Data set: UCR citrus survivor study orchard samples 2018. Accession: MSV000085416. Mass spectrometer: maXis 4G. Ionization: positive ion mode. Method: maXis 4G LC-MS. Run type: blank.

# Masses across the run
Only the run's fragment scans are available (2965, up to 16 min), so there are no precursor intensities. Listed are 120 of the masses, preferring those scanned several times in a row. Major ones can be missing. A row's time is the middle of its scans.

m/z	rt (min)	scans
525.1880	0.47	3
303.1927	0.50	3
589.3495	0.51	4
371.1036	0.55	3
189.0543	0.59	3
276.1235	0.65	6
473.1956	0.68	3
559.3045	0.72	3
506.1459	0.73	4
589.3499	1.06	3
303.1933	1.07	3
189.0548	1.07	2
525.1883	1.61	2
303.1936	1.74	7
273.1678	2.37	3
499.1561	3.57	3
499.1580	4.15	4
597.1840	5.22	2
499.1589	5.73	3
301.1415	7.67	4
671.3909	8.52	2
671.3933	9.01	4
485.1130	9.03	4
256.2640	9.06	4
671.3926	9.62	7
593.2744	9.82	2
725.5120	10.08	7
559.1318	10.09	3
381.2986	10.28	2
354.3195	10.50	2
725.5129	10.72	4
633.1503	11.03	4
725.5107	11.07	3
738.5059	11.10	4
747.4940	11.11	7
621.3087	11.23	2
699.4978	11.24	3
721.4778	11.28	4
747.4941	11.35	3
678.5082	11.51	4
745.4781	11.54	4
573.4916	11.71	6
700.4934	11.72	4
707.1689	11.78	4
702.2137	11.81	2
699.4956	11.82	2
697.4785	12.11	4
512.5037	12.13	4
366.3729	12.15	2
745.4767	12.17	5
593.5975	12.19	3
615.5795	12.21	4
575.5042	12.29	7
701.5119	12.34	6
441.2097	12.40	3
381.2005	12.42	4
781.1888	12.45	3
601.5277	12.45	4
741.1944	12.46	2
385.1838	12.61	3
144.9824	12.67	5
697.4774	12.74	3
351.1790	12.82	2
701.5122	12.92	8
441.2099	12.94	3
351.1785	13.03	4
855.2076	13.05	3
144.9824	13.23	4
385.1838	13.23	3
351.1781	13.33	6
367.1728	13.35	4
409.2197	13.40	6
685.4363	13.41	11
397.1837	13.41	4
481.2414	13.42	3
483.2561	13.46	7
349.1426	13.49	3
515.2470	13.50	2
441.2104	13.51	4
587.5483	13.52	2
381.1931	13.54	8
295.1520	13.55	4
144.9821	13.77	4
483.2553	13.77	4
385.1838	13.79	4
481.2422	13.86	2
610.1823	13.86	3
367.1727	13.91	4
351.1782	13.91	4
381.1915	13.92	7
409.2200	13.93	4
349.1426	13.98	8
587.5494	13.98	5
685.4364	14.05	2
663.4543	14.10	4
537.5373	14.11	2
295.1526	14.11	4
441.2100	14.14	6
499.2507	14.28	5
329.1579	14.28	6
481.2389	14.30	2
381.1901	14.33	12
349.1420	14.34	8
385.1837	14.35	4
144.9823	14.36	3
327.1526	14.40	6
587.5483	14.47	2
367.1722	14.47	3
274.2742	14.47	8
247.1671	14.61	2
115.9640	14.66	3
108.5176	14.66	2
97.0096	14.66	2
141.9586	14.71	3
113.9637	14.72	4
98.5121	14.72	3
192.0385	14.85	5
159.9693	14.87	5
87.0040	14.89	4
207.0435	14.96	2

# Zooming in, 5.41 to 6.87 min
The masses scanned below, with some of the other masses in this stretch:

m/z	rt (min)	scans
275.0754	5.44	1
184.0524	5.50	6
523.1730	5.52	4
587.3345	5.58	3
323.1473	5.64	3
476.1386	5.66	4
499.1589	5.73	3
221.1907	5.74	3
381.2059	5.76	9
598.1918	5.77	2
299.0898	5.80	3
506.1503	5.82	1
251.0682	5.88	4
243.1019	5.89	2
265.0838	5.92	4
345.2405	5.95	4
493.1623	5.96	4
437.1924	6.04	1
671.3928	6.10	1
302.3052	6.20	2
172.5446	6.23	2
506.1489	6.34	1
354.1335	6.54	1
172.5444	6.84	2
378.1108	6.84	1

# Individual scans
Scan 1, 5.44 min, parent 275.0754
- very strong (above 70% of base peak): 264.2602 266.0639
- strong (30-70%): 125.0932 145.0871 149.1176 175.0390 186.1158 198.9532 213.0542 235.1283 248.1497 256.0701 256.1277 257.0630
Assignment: Unknown.

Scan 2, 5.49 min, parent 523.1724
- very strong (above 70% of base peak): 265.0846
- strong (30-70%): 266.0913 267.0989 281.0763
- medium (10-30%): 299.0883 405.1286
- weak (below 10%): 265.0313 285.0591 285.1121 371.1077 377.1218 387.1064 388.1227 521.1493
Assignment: Likely formula C30H28O7 ([M+Na]+, ion C30H28NaO7+). This scan alone may not settle the call. Confidence 0.72.
Peak assignments:
  m/z 405.1286 C22H22NaO6+
  m/z 371.1077 C27H15O2+
  m/z 299.0883 C15H16NaO5+
  m/z 285.1121 C17H17O4+
  m/z 267.0989 C15H16NaO3+
  m/z 266.0913 C15H15NaO3+•
  m/z 265.0313 C10H10NaO7+

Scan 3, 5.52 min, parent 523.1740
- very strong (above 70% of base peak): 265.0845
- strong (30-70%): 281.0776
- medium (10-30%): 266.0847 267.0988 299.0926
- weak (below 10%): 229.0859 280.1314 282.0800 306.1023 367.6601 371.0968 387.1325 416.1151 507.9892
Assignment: Tentative composition C30H28NaO7+. This scan alone may not settle the call. Confidence 0.71.
Peak assignments:
  m/z 299.0926 C17H15O5+
  m/z 281.0776 C15H14NaO4+
  m/z 267.0988 C15H16NaO3+
  m/z 229.0859 C14H13O3+

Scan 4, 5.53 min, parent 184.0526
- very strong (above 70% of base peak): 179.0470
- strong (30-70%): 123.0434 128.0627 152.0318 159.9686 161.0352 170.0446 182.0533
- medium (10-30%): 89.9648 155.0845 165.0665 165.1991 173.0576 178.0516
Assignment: Unassigned.

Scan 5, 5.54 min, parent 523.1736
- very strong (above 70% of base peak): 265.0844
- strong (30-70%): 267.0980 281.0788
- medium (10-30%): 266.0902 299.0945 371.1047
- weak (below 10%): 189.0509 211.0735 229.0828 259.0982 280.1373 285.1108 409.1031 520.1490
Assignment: Likely formula C30H28O7 ([M+Na]+, ion C30H28NaO7+). This scan alone may not settle the call. Confidence 0.72.
Peak assignments:
  m/z 409.1031 C24H18NaO5+
  m/z 281.0788 C15H14NaO4+
  m/z 267.0980 C15H16NaO3+
  m/z 229.0828 C12H14NaO3+
  m/z 211.0735 C12H12NaO2+

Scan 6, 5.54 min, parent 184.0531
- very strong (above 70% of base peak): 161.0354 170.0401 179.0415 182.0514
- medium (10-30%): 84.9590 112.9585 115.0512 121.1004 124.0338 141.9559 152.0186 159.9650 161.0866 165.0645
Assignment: Not annotated.

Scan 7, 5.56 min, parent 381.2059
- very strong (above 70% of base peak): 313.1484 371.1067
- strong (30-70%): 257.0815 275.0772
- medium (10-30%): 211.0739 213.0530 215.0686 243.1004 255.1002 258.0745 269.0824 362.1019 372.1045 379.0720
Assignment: Tentative composition C24H29O4+. This scan alone may not settle the call. Much of the strong signal is not assigned to this ion.

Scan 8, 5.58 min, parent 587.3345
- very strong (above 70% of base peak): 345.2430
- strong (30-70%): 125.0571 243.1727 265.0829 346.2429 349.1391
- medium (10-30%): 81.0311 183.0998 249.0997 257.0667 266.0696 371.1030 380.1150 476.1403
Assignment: Likely formula C35H48O6 ([M+Na]+, ion C35H48NaO6+). Confidence 0.83.
Peak assignments:
  m/z 349.1391 C20H22NaO4+
  m/z 345.2430 C22H33O3+
  m/z 265.0829 C15H14NaO3+
  m/z 243.1727 C15H24NaO+
  m/z 183.0998 C8H16NaO3+
  m/z 125.0571 C5H10NaO2+
  m/z 81.0311 C3H6NaO+

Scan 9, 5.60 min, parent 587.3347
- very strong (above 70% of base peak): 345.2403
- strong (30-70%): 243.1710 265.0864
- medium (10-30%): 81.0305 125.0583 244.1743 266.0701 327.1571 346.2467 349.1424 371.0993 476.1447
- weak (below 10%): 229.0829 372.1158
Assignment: Likely formula C35H48O6 ([M+Na]+, ion C35H48NaO6+). Confidence 0.84.
Peak assignments:
  m/z 265.0864 C17H13O3+
  m/z 243.1710 C15H24NaO+
  m/z 229.0829 C12H14NaO3+
  m/z 81.0305 C3H6NaO+

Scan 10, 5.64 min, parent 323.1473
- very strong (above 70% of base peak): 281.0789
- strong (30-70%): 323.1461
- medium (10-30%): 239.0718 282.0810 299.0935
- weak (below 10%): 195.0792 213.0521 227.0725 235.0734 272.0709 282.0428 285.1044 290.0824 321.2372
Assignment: Tentative composition C15H24NaO6+. This ion alone may not settle the call. Much of the strong signal is not assigned to this ion.

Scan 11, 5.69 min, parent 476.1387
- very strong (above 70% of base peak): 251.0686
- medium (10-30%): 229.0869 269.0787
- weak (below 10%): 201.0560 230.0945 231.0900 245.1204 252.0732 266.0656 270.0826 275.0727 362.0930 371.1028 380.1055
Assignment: No annotation.

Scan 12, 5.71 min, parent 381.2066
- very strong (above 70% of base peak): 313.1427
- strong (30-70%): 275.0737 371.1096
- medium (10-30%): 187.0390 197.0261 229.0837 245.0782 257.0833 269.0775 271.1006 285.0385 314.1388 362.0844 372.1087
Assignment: Tentative composition C24H29O4+. This scan alone may not settle the call. Much of the strong signal is not assigned to this ion.

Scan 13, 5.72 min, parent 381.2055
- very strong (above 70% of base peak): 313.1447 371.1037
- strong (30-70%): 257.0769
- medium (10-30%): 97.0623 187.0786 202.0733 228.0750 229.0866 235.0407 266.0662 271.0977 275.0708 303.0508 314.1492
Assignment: Tentative composition C24H29O4+. This scan alone may not settle the call. Much of the strong signal is not assigned to this ion.

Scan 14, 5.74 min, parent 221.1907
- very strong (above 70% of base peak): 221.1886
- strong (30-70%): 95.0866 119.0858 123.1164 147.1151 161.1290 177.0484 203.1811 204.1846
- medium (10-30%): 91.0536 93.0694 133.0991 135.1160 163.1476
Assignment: The ion is C15H25O+.

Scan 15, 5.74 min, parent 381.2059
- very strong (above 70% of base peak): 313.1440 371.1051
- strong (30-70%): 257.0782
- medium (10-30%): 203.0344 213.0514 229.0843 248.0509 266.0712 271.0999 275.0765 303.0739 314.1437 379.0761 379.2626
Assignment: Tentative composition C24H29O4+. Much of the strong signal is not assigned to this ion.

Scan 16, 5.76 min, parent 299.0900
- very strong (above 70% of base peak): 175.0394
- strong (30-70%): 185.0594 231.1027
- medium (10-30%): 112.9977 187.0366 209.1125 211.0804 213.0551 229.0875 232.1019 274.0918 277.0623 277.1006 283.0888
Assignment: Tentative composition C15H16NaO5+. This scan alone may not settle the call. Much of the strong signal is not assigned to this ion.

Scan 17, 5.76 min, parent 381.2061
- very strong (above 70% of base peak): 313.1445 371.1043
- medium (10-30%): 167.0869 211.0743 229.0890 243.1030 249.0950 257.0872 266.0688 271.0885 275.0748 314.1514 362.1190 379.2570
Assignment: Tentative composition C24H29O4+. This scan alone may not settle the call. Much of the strong signal is not assigned to this ion.

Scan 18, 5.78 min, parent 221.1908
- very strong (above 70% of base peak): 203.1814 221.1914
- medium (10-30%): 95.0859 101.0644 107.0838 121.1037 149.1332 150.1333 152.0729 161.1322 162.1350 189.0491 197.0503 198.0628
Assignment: Low-mass fragments fit 161.1322 C12H17+, 149.1332 C11H17+, 95.0859 C7H11+.

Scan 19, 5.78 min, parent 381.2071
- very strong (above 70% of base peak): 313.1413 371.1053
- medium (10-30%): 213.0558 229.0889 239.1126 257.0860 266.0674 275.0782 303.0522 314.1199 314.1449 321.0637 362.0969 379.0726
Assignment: Tentative composition C24H29O4+. This scan alone may not settle the call. Much of the strong signal is not assigned to this ion.

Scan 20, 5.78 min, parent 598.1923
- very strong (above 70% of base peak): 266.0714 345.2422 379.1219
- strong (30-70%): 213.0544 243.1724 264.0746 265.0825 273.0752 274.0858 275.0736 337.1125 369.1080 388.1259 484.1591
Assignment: Mass differences fit C12H20O10 to 274.0858.

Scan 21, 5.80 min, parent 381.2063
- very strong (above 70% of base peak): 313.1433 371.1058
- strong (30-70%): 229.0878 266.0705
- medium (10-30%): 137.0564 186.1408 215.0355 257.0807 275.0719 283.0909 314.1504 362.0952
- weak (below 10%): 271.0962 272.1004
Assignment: Tentative composition C24H29O4+.

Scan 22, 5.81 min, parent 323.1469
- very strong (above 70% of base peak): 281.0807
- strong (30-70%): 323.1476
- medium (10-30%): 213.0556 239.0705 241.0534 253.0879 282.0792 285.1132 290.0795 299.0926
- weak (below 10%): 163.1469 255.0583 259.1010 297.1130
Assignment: Tentative composition C15H24NaO6+. May be an in-source fragment. Much of the strong signal is not assigned to this ion.

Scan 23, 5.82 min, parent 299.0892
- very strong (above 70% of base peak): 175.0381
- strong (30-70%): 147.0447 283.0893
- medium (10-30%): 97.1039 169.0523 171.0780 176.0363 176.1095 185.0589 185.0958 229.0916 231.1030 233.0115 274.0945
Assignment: Tentative composition C15H16NaO5+. Confidence 0.81.
Peak assignments:
  m/z 185.0958 C13H13O+
  m/z 185.0589 C12H9O2+
  m/z 175.0381 C10H7O3+
  m/z 171.0780 C10H12NaO+
  m/z 147.0447 C9H7O2+

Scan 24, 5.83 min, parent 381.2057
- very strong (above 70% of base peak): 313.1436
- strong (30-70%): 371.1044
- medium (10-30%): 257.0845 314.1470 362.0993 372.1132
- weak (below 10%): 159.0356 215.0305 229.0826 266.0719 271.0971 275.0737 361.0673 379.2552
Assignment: Tentative composition C24H29O4+. This scan alone may not settle the call. Much of the strong signal is not assigned to this ion.

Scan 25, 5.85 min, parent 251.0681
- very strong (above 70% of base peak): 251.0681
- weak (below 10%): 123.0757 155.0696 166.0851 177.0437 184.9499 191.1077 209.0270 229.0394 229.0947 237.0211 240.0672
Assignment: The ion is C14H12NaO3+. This ion alone may not settle the call.

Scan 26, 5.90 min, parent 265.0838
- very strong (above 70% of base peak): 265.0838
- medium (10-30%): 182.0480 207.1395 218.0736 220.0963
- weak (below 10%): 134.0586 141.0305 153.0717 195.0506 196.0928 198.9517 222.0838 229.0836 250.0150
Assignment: The ion is C15H14NaO3+. This ion alone may not settle the call.

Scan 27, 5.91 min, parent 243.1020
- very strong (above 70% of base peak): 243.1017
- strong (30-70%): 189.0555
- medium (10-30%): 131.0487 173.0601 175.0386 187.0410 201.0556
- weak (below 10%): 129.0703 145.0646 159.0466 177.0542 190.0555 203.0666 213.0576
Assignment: The ion is C15H15O3+. This scan alone may not settle the call.

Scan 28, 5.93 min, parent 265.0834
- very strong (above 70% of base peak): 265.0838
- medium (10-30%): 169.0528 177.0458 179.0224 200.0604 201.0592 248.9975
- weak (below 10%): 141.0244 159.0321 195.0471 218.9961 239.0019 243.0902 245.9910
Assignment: The ion is C15H14NaO3+. This ion alone may not settle the call.

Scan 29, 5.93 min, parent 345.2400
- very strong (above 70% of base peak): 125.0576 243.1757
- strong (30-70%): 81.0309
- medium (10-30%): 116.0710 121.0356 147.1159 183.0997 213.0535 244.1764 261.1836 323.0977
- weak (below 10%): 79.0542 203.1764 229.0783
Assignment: Tentative composition C20H34NaO3+. This scan alone may not settle the call. Confidence 0.79.
Peak assignments:
  m/z 183.0997 C8H16NaO3+
  m/z 147.1159 C11H15+
  m/z 125.0576 C5H10NaO2+
  m/z 81.0309 C3H6NaO+
  m/z 79.0542 C6H7+

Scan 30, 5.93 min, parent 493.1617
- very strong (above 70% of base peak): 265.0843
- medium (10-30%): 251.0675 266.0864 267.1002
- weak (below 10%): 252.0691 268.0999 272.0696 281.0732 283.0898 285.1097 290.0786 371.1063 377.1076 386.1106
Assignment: Likely formula C29H26O6 ([M+Na]+, ion C29H26NaO6+). Confidence 0.76.
Peak assignments:
  m/z 371.1063 C27H15O2+
  m/z 285.1097 C15H18NaO4+
  m/z 251.0675 C14H12NaO3+

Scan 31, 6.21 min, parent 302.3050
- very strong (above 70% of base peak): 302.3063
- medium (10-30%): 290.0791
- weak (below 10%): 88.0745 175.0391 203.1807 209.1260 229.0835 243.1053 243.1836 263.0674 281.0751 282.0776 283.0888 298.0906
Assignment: Tentative composition C18H40NO2+.

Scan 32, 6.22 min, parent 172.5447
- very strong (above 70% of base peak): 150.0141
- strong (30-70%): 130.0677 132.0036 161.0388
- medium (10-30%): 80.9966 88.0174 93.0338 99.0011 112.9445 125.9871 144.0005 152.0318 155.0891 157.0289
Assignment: Not annotated.

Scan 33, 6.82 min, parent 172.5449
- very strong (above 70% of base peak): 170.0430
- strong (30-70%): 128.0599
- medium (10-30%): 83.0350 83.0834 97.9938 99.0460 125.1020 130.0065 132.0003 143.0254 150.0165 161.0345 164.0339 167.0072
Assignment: Unknown.

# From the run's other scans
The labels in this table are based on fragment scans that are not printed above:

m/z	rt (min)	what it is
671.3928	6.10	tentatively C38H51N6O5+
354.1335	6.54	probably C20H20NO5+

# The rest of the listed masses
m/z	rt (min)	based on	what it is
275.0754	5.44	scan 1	unknown
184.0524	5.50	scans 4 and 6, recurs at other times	unknown (perhaps background, or a peak's tail)
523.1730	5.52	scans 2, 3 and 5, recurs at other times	probably C30H28O7 [M+Na]+ (perhaps background, or a peak's tail)
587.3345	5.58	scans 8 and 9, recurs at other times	probably C35H48O6 [M+Na]+ (perhaps background, or a peak's tail)
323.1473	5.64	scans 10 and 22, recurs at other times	tentatively C15H24NaO6+ (the spectrum may be mixed) (perhaps background, or a peak's tail)
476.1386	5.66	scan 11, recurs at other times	unknown (perhaps background, or a peak's tail)
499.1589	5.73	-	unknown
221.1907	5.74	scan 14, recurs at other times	probably C15H25O+ (perhaps background, or a peak's tail)
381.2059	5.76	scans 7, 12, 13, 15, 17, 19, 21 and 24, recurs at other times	tentatively C24H29O4+ (the spectrum may be mixed) (perhaps background, or a peak's tail)
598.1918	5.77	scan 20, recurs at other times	unknown (perhaps background, or a peak's tail)
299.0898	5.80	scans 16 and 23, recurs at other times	tentatively C15H16NaO5+ (the spectrum may be mixed) (perhaps background, or a peak's tail)
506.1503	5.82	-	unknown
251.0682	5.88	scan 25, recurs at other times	probably C14H12NaO3+ (perhaps background, or a peak's tail)
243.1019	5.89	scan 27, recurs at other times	probably C15H15O3+ (perhaps background, or a peak's tail)
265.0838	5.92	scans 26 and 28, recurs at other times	probably C15H14NaO3+ (perhaps background, or a peak's tail)
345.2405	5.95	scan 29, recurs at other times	tentatively C20H34NaO3+ (perhaps background, or a peak's tail)
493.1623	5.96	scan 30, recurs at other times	probably C29H26O6 [M+Na]+ (perhaps background, or a peak's tail)
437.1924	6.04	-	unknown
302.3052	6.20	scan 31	tentatively C18H40NO2+
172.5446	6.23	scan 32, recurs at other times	unknown (perhaps background, or a peak's tail)
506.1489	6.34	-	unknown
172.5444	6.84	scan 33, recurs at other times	unknown (perhaps background, or a peak's tail)
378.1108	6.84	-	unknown